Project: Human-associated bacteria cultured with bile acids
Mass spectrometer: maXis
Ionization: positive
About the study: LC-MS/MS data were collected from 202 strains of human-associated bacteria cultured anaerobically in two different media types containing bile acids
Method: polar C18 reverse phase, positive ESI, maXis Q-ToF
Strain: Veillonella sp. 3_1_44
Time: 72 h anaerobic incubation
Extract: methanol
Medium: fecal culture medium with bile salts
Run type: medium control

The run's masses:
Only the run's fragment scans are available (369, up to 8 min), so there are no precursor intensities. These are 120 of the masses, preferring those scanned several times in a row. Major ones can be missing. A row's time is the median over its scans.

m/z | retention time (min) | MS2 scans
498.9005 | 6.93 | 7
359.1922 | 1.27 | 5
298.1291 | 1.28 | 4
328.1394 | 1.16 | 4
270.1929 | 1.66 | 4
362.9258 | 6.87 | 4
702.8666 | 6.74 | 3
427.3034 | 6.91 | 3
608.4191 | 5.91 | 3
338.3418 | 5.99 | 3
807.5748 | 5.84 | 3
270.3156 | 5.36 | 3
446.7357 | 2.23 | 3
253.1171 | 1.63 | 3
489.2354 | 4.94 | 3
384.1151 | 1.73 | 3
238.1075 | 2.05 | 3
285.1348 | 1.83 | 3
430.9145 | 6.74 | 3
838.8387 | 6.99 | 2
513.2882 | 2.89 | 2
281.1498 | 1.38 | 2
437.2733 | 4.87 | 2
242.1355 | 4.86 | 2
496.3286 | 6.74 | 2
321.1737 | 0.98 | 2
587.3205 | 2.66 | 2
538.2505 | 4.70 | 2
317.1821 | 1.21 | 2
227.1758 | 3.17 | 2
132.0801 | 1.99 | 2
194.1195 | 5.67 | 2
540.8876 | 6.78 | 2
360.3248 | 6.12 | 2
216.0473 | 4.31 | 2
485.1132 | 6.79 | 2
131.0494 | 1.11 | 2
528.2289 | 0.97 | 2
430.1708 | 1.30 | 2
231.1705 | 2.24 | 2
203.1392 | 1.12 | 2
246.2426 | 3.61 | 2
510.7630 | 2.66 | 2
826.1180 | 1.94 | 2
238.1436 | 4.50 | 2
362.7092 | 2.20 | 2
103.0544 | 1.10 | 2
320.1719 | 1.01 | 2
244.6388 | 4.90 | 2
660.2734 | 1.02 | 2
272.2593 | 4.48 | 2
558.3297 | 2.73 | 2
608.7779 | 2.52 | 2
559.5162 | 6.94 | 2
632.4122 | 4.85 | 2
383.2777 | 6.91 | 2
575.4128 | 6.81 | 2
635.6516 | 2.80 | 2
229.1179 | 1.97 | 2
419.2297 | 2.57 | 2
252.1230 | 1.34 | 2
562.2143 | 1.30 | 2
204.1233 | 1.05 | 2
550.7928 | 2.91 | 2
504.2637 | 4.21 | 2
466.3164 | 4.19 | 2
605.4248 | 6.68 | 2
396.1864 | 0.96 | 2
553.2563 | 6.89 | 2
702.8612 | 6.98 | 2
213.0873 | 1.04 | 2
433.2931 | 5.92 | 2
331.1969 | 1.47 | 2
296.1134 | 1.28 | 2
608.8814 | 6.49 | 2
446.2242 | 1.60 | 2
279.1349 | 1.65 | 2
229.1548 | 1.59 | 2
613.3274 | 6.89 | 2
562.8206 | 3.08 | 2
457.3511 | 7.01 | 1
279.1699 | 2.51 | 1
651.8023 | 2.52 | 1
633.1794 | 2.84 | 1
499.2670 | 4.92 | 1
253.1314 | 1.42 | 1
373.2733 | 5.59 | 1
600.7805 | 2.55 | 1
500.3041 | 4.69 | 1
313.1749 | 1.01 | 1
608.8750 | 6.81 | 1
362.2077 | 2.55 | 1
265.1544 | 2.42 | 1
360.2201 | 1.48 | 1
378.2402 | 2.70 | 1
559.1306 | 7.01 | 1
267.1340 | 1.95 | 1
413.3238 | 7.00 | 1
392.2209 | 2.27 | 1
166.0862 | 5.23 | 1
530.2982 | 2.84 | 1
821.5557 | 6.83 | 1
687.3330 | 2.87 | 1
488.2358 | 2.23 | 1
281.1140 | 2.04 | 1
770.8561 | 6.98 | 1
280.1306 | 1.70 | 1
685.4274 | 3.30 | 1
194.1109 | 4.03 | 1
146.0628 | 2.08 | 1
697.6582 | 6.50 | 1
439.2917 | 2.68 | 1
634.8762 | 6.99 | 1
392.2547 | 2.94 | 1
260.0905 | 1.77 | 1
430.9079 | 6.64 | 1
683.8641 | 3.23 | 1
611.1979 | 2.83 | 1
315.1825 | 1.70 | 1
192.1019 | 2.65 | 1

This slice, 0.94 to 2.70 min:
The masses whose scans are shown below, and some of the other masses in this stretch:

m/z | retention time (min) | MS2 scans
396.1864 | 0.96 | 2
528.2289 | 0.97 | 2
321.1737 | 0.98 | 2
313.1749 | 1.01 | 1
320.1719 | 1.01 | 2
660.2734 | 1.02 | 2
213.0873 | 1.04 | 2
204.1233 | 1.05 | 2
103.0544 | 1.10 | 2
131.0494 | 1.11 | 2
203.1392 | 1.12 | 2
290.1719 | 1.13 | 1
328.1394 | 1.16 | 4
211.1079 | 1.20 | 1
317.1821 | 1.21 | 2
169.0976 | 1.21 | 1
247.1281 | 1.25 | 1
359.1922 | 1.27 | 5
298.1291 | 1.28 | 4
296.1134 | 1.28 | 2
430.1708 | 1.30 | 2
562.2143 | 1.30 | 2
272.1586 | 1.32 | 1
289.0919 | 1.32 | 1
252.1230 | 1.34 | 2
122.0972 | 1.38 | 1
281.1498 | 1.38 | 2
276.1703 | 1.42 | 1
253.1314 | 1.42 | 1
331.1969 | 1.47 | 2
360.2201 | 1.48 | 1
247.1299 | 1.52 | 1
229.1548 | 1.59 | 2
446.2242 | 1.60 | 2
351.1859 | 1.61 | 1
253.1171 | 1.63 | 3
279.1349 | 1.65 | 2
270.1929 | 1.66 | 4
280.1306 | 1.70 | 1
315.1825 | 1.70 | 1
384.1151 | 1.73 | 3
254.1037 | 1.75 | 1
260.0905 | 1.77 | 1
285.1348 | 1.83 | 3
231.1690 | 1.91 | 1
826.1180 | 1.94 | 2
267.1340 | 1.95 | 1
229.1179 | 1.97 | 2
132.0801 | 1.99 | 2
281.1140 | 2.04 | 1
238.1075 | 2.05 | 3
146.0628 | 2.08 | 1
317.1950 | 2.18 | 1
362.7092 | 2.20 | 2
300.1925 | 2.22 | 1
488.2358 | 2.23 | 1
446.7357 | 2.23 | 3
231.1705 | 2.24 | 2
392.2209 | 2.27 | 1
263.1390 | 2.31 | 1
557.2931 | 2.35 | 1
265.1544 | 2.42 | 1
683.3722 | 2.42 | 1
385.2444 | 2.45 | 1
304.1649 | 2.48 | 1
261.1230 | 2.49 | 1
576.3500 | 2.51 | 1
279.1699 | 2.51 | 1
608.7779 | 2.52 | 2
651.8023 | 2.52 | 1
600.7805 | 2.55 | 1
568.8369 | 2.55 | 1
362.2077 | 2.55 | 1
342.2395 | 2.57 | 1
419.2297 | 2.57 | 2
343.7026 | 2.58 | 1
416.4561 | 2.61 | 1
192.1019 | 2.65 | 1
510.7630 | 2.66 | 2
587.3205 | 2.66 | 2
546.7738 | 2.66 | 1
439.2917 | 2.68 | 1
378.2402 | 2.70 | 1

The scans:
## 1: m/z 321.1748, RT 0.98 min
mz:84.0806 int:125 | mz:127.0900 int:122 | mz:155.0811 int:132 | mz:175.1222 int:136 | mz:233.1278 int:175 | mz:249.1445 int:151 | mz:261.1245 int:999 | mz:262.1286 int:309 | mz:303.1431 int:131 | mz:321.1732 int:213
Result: Best ion formula, uncertain: C15H22N5O3+. What was isolated is the M+1 isotope of that ion. Estimated probability 0.68.

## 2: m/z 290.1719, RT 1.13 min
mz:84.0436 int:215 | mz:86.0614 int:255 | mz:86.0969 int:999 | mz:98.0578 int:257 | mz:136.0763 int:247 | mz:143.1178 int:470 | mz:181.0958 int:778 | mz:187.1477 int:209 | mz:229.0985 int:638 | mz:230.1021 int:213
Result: Best ion formula, uncertain: C12H24N3O5+. Another ion of the same compound would help confirm this.

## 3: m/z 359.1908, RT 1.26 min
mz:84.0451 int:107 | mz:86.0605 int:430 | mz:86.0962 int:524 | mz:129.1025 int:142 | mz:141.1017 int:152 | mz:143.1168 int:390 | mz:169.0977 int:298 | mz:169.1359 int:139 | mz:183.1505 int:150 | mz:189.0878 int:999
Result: Best ion formula, uncertain: C15H27N4O6+. A better scan would help confirm this. Estimated probability 0.74.
Chance of each structure for C15H26N4O6 [M+H]+: CCC(C)C(NC(=O)CNC(=O)CNC(=O)C(C)NC(C)=O)C(=O)O (in silico) (0.07); COC(=O)C(C)NC(=O)C(C)NC(=O)C(C)NC(=O)C(C)NC(C)=O (0.03); other (0.90)
Annotated peaks: 84.0451 C4H6NO+; 86.0605 C4H8NO+; 86.0962 C5H12N+; 129.1025 C6H13N2O+; 141.1017 C7H13N2O+; 169.0977 C8H13N2O2+ (C7H14N2O4 lost); 189.0878 C7H13N2O4+ (C8H14N2O2 lost)

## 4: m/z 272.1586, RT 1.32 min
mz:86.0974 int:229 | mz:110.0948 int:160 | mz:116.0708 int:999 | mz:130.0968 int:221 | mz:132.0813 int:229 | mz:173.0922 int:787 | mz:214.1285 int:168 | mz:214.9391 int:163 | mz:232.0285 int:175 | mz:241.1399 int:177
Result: Low-mass fragments fit 130.0968 C5H12N3O+, 116.0708 C5H10NO2+. Formula: undetermined. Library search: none.

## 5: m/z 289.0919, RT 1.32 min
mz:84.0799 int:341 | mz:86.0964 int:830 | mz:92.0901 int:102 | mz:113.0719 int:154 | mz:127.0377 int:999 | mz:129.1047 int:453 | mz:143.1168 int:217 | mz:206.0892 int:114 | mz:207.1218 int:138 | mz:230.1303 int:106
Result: Low-mass fragments fit 86.0964 C5H12N+, 84.0799 C5H10N+. Commonly read as 86.0964 (leucine or isoleucine immonium), 84.0799 (lysine or pipecolate immonium), though other structures fit. Formula: undetermined. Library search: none.

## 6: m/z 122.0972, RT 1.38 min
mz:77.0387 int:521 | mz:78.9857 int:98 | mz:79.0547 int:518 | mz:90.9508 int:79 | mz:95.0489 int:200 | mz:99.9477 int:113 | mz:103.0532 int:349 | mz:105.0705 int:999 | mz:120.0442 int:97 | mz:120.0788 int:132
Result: Mass differences fit NH3 to 105.0705, C2H7N to 77.0387. Low-mass fragments fit 105.0705 C8H9+, 79.0547 C6H7+, 77.0387 C6H5+. Formula: undetermined. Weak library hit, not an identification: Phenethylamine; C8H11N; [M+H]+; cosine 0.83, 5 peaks.

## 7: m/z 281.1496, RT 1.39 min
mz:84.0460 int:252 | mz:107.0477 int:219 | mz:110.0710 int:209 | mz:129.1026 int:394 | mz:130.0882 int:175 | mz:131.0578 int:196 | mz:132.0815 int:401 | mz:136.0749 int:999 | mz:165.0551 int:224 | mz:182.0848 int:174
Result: Best ion formula, uncertain: C14H21N2O4+. Estimated probability 0.55.
Annotated peaks: 129.1026 C6H13N2O+ (C8H8O3 lost); 132.0815 C9H10N+ (C5H11NO4 lost); 136.0749 C8H10NO+ (C6H11NO3 lost); 165.0551 C9H9O3+ (C5H12N2O lost); 182.0848 C12H10N2+•

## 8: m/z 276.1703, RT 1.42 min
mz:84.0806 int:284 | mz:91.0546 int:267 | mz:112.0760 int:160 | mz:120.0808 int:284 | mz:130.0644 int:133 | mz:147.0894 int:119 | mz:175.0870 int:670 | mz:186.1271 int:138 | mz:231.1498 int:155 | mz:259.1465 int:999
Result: Best ion formula, uncertain: C15H22N3O2+. Estimated probability 0.77.
Annotated peaks: 84.0806 C5H10N+ (C10H12N2O2 lost); 91.0546 C7H7+ (C8H15N3O2 lost); 112.0760 C6H10NO+ (C9H12N2O lost); 120.0808 C8H10N+ (C7H12N2O2 lost); 130.0644 C9H8N+ (C6H14N2O2 lost); 175.0870 C10H11N2O+ (C5H11NO lost); 186.1271 C13H16N+ (C2H6N2O2 lost); 231.1498 C14H19N2O+ (CH3NO lost)

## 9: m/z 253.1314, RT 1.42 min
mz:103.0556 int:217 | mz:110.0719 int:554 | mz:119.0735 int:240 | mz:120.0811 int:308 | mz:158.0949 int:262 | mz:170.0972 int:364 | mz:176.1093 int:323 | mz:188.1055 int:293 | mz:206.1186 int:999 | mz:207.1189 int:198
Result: Low-mass fragments fit 170.0972 C12H12N+, 120.0811 C8H10N+. Commonly read as 120.0811 (phenylalanine immonium), though other structures fit. Formula: undetermined. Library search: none.

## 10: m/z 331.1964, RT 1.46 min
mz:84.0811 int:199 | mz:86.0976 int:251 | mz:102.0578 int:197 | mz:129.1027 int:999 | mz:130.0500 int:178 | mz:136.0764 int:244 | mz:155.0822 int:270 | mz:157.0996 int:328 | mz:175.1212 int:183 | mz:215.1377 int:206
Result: Best ion formula, uncertain: C14H27N4O5+. A better scan would help confirm this.

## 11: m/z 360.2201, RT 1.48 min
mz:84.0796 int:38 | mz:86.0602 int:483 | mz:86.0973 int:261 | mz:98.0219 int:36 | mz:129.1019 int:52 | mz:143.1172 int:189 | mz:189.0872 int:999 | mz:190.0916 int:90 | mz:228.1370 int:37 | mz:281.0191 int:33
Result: Low-mass fragments fit 86.0973 C5H12N+, 86.0602 C4H8NO+. Commonly read as 86.0973 (leucine or isoleucine immonium), though other structures fit. Formula: undetermined. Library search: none.

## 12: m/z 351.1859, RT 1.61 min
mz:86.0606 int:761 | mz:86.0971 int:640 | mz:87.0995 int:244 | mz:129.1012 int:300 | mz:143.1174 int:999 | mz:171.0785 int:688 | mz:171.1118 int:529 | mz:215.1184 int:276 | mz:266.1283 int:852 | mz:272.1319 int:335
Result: Best ion formula, uncertain: C19H28ClN2O2+. A better scan would help confirm this.

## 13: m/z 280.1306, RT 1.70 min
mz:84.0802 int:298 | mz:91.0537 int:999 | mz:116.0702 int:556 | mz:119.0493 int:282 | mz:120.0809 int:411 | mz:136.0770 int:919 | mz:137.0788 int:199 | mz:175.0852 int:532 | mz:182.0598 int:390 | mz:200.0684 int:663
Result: Best ion formula, uncertain: C13H18N3O4+. A better scan would help confirm this.

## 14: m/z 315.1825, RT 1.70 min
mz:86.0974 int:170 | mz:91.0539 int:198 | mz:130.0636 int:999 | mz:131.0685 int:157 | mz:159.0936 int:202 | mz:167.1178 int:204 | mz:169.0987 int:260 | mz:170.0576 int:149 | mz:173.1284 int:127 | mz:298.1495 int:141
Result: Best ion formula, uncertain: C17H23N4O2+. A better scan would help confirm this. Some main peaks are unassigned, so the spectrum may be mixed.

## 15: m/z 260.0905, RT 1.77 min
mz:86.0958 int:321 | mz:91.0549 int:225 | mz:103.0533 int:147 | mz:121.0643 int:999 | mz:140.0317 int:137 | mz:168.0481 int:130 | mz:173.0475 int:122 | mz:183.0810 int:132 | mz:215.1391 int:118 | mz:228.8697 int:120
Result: Likely formula C14H13NO4 ([M+H]+, ion C14H14NO4+). A better scan would help confirm this. Estimated probability 0.79.
Annotated peaks: 91.0549 C7H7+ (C7H7NO4 lost); 103.0533 C8H7+ (C6H7NO4 lost); 121.0643 C8H9O+ (C6H5NO3 lost); 173.0475 C10H7NO2+•; 183.0810 C13H11O+ (CH3NO3 lost)

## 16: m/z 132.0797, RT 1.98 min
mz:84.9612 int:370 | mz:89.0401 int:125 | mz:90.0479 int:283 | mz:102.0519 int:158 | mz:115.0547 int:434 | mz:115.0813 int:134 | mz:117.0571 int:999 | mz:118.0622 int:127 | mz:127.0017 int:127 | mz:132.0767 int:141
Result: Low-mass fragments fit 115.0547 C9H7+. Formula: undetermined. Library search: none.

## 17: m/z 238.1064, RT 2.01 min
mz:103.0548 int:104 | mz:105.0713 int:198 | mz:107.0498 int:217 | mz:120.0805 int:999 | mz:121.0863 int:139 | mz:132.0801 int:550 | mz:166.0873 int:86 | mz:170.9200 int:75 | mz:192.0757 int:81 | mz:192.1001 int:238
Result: Likely formula C12H15NO4 ([M+H]+, ion C12H16NO4+). A better scan would help confirm this. Estimated probability 0.75.
Chance of each structure for C12H15NO4 [M+H]+: 2-[(2-methoxyacetyl)amino]-3-phenylpropanoic acid, COCC(=O)NC(Cc1ccccc1)C(=O)O (0.19); N-lactoyl-phenylalanine, CC(O)C(=O)NC(Cc1ccccc1)C(=O)O (0.06); other (0.75)
Annotated peaks: 103.0548 C8H7+ (C4H9NO4 lost); 107.0498 C7H7O+ (C5H9NO3 lost); 120.0805 C8H10N+ (C4H6O4 lost); 132.0801 C9H10N+ (C3H6O4 lost)

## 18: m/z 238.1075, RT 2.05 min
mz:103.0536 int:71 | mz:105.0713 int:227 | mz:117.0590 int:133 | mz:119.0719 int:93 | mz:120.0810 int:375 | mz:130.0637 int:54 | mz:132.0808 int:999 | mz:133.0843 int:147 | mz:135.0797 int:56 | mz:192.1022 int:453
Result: Likely formula C12H15NO4 ([M+H]+, ion C12H16NO4+). A better scan would help confirm this. Estimated probability 0.93.
Chance of each structure for C12H15NO4 [M+H]+: 2-[(2-methoxyacetyl)amino]-3-phenylpropanoic acid, COCC(=O)NC(Cc1ccccc1)C(=O)O (0.12); N-lactoyl-phenylalanine, CC(O)C(=O)NC(Cc1ccccc1)C(=O)O (0.05); other (0.83)
Annotated peaks: 103.0536 C8H7+ (C4H9NO4 lost); 120.0810 C8H10N+ (C4H6O4 lost); 132.0808 C9H10N+ (C3H6O4 lost); 135.0797 C9H11O+ (C3H5NO3 lost); 192.1022 C11H14NO2+ (CH2O2 lost)

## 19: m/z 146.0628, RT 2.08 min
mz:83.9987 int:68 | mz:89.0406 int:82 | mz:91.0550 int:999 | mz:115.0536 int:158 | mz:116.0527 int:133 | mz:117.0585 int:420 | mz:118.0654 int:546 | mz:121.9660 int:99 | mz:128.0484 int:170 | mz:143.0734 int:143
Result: Best ion formula, uncertain: C6H12NOS+. This spectrum alone may not be enough to confirm it. Some main peaks are unassigned, so the spectrum may be mixed.

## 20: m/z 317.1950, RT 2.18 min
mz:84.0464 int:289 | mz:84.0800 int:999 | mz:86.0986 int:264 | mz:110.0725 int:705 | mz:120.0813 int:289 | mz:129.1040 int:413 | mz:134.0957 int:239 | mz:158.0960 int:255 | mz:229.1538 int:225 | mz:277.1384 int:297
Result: Low-mass fragments fit 158.0960 C11H12N+, 134.0957 C9H12N+, 120.0813 C8H10N+, 84.0800 C5H10N+. Commonly read as 120.0813 (phenylalanine immonium), 84.0800 (lysine or pipecolate immonium), though other structures fit. Formula: undetermined. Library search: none.

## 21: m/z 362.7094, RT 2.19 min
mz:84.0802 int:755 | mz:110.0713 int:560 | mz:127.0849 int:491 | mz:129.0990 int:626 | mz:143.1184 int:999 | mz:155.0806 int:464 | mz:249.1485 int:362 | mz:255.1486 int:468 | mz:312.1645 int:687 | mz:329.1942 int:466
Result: Low-mass fragments fit 143.1184 C7H15N2O+, 84.0802 C5H10N+. Commonly read as 84.0802 (lysine or pipecolate immonium), though other structures fit. Formula: undetermined. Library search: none.

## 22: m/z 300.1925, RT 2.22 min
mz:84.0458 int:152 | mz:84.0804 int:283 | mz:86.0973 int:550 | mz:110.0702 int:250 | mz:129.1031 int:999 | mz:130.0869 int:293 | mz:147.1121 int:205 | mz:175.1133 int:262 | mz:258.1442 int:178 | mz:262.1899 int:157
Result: Best ion formula, uncertain: C14H26N3O4+. A better scan would help confirm this. Estimated probability 0.73.
Chance of each structure for C14H25N3O4 [M+H]+: Leu-Ala-Pro, CC(C)CC(N)C(=O)NC(C)C(=O)N1CCCC1C(=O)O (0.20); Ile-Ala-Pro, CCC(C)C(N)C(=O)NC(C)C(=O)N1CCCC1C(=O)O (0.09); Ala-Leu-Pro, CC(C)CC(NC(=O)C(C)N)C(=O)N1CCCC1C(=O)O (0.09); Ala-Ile-Pro, CCC(C)C(NC(=O)C(C)N)C(=O)N1CCCC1C(=O)O (0.07); other (0.55)
Annotated peaks: 84.0804 C5H10N+; 86.0973 C5H12N+; 129.1031 C6H13N2O+ (C8H13NO3 lost); 130.0869 C6H12NO2+ (C8H14N2O2 lost); 147.1121 C6H15N2O2+ (C8H11NO2 lost); 258.1442 C11H20N3O4+ (C3H6 lost)

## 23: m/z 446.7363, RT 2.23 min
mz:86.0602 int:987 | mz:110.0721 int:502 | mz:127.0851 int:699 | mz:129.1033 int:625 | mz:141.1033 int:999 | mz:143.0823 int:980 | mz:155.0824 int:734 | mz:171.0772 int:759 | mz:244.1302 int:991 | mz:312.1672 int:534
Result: Low-mass fragments fit 86.0602 C4H8NO+. Formula: undetermined. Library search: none.

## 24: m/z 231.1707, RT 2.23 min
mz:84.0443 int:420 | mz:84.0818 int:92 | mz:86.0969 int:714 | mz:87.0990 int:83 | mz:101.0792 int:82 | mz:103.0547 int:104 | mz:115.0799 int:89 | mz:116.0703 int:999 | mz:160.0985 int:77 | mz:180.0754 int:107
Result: Likely formula C11H22N2O3 ([M+H]+, ion C11H23N2O3+). Estimated probability 0.88.
Annotated peaks: 84.0443 C4H6NO+ (C7H17NO2 lost); 86.0969 C5H12N+ (C6H11NO3 lost); 103.0547 C8H7+; 116.0703 C5H10NO2+ (C6H13NO lost)

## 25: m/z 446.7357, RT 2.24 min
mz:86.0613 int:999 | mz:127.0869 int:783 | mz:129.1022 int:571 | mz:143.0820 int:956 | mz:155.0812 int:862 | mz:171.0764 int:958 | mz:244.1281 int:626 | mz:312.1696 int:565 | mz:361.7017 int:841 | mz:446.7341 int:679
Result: Low-mass fragments fit 171.0764 C7H11N2O3+, 127.0869 C6H11N2O+. Formula: undetermined. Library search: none.

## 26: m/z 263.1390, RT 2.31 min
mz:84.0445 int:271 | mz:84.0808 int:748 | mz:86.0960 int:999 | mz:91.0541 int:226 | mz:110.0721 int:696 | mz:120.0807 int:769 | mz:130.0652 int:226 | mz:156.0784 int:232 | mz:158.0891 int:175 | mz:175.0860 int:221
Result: Best ion formula, uncertain: C14H19N2O3+. Estimated probability 0.88.
Annotated peaks: 84.0445 C4H6NO+ (C10H13NO2 lost); 84.0808 C5H10N+ (C9H9NO3 lost); 86.0960 C5H12N+ (C9H7NO3 lost); 91.0541 C7H7+ (C7H12N2O3 lost); 120.0807 C8H10N+ (C6H9NO3 lost); 130.0652 C9H8N+ (C5H11NO3 lost); 175.0860 C10H11N2O+ (C4H8O2 lost)

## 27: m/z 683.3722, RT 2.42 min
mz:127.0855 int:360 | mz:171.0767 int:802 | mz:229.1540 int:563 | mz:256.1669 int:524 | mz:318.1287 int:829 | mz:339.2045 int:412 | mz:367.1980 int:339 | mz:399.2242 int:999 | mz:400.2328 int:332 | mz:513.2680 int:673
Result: Formula: undetermined. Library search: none.

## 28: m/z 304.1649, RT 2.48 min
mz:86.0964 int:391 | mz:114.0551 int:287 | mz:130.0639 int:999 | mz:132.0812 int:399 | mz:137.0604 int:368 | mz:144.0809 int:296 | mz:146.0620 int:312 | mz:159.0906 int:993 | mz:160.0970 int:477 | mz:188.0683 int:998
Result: Likely formula C16H21N3O3 ([M+H]+, ion C16H22N3O3+).

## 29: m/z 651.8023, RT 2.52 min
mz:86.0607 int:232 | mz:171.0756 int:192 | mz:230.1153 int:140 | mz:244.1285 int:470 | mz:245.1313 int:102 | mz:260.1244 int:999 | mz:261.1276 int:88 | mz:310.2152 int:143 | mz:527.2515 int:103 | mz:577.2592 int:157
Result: Low-mass fragments fit 171.0756 C7H11N2O3+, 86.0607 C4H8NO+. Formula: undetermined. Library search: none.

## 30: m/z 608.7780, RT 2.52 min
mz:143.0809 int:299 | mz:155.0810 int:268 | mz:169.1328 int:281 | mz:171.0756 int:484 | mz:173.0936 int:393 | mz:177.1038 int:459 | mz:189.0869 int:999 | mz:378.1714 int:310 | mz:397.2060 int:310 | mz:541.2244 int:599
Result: Low-mass fragments fit 171.0756 C7H11N2O3+, 143.0809 C6H11N2O2+. Formula: undetermined. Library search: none.

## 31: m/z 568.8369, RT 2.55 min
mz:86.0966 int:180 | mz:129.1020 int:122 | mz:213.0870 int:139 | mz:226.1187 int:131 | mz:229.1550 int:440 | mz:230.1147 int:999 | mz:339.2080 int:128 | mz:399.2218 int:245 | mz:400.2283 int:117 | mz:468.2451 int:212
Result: Low-mass fragments fit 86.0966 C5H12N+. Commonly read as 86.0966 (leucine or isoleucine immonium), though other structures fit. Formula: undetermined. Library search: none.

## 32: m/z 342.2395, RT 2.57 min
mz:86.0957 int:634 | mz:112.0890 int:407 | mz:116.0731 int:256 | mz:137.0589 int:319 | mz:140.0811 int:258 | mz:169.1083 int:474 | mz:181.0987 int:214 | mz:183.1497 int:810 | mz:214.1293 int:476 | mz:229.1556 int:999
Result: Likely formula C17H31N3O4 ([M+H]+, ion C17H32N3O4+).

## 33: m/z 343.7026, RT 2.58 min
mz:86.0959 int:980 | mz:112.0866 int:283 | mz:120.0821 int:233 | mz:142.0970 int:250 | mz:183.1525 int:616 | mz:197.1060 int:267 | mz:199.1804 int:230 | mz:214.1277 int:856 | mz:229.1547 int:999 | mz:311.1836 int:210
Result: Low-mass fragments fit 142.0970 C6H12N3O+, 112.0866 C5H10N3+, 86.0959 C5H12N+. Commonly read as 86.0959 (leucine or isoleucine immonium), though other structures fit. Formula: undetermined. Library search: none.

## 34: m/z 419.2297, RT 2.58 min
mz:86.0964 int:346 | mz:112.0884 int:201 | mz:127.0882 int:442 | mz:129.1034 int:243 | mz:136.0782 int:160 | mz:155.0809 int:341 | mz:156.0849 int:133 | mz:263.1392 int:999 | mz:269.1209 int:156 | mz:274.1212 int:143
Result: Best ion formula, uncertain: C21H31N4O5+. Estimated probability 0.66.
Annotated peaks: 86.0964 C5H12N+; 155.0809 C7H11N2O2+; 263.1392 C14H19N2O3+ (C7H12N2O2 lost); 269.1209 C20H15N+•; 274.1212 C19H16NO+

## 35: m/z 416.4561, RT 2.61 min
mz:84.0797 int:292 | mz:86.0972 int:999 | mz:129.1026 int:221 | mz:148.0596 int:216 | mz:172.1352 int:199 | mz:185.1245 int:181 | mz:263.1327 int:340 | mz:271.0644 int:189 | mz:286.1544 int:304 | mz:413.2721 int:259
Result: Low-mass fragments fit 129.1026 C6H13N2O+, 86.0972 C5H12N+. Commonly read as 86.0972 (leucine or isoleucine immonium), though other structures fit. Formula: undetermined. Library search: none.

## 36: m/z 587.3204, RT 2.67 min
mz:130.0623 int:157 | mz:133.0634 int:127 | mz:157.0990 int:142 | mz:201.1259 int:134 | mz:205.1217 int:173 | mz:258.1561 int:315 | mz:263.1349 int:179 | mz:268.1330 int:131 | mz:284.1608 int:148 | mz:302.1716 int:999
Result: Likely formula C29H42N6O7 ([M+H]+, ion C29H43N6O7+). A better scan would help confirm this. Estimated probability 0.79.
Annotated peaks: 133.0634 C7H7N3+•; 201.1259 C12H15N3+•; 205.1217 C13H17O2+; 258.1561 C10H20N5O3+; 263.1349 C9H19N4O5+; 268.1330 C17H18NO2+; 284.1608 C13H22N3O4+; 302.1716 C13H24N3O5+

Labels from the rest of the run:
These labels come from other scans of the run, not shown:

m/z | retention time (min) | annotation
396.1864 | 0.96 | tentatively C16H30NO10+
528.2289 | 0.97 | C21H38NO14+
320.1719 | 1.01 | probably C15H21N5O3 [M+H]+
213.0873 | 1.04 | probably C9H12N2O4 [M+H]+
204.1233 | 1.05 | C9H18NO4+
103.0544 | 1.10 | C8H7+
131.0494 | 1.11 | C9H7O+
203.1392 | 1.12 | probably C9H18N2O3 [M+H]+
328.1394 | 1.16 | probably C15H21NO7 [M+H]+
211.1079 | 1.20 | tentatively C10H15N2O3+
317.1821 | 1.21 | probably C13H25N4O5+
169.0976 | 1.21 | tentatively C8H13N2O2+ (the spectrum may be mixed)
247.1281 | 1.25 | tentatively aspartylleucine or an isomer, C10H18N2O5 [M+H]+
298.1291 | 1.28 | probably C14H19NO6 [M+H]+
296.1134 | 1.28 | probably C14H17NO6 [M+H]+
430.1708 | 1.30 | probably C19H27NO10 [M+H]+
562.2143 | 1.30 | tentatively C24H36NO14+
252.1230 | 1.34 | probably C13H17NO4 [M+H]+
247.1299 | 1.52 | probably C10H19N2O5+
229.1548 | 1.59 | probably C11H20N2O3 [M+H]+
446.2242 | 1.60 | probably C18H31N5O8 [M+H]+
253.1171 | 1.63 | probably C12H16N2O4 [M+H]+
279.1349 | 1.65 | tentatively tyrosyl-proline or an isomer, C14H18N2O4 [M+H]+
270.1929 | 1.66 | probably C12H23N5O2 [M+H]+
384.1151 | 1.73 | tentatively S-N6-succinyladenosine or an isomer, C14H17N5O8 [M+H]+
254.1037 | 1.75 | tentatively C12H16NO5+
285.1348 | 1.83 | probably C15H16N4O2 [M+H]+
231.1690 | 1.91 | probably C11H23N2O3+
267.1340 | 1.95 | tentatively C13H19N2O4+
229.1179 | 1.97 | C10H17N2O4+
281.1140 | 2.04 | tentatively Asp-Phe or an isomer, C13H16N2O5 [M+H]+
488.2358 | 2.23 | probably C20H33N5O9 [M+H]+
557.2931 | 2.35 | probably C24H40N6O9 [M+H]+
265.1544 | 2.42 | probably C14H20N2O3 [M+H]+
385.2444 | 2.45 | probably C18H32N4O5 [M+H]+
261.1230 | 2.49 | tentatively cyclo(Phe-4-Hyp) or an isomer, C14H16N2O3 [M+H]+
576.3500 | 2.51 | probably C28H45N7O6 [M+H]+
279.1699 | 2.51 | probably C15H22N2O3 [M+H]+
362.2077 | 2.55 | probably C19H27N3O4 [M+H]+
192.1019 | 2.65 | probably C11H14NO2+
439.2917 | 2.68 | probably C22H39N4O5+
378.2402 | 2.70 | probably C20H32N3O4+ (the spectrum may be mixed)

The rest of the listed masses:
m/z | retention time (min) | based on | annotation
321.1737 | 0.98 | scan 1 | perhaps an isotope peak of C15H22N5O3+
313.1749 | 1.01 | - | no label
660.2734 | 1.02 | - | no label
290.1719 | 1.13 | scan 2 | tentatively C12H24N3O5+
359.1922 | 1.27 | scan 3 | tentatively C15H27N4O6+
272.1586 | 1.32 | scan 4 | no label
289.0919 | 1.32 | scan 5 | no label
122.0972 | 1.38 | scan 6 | no label
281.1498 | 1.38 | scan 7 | tentatively C14H21N2O4+
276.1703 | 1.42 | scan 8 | tentatively C15H22N3O2+
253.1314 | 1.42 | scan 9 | no label
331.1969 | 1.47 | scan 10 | tentatively C14H27N4O5+
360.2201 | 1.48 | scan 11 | no label
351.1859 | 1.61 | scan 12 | tentatively C19H28ClN2O2+
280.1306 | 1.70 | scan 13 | tentatively C13H18N3O4+
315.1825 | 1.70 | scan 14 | tentatively C17H23N4O2+ (the spectrum may be mixed)
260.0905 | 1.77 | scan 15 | probably C14H13NO4 [M+H]+
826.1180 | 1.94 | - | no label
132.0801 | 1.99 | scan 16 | no label
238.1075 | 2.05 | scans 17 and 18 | probably C12H15NO4 [M+H]+
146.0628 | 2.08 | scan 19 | tentatively C6H12NOS+ (the spectrum may be mixed)
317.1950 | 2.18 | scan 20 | no label
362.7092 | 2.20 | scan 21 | no label
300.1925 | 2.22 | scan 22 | tentatively C14H26N3O4+
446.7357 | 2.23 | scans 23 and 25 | no label
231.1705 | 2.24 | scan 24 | probably C11H22N2O3 [M+H]+
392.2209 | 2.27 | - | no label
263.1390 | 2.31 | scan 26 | tentatively C14H19N2O3+
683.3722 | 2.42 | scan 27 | no label
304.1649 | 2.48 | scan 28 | probably C16H21N3O3 [M+H]+
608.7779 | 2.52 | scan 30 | no label
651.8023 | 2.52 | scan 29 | no label
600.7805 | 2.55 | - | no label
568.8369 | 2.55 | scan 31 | no label
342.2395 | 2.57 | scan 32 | probably C17H31N3O4 [M+H]+
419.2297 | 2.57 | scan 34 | tentatively C21H31N4O5+
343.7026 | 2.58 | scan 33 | no label
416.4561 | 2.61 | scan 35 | no label
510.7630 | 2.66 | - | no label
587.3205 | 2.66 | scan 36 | probably C29H42N6O7 [M+H]+
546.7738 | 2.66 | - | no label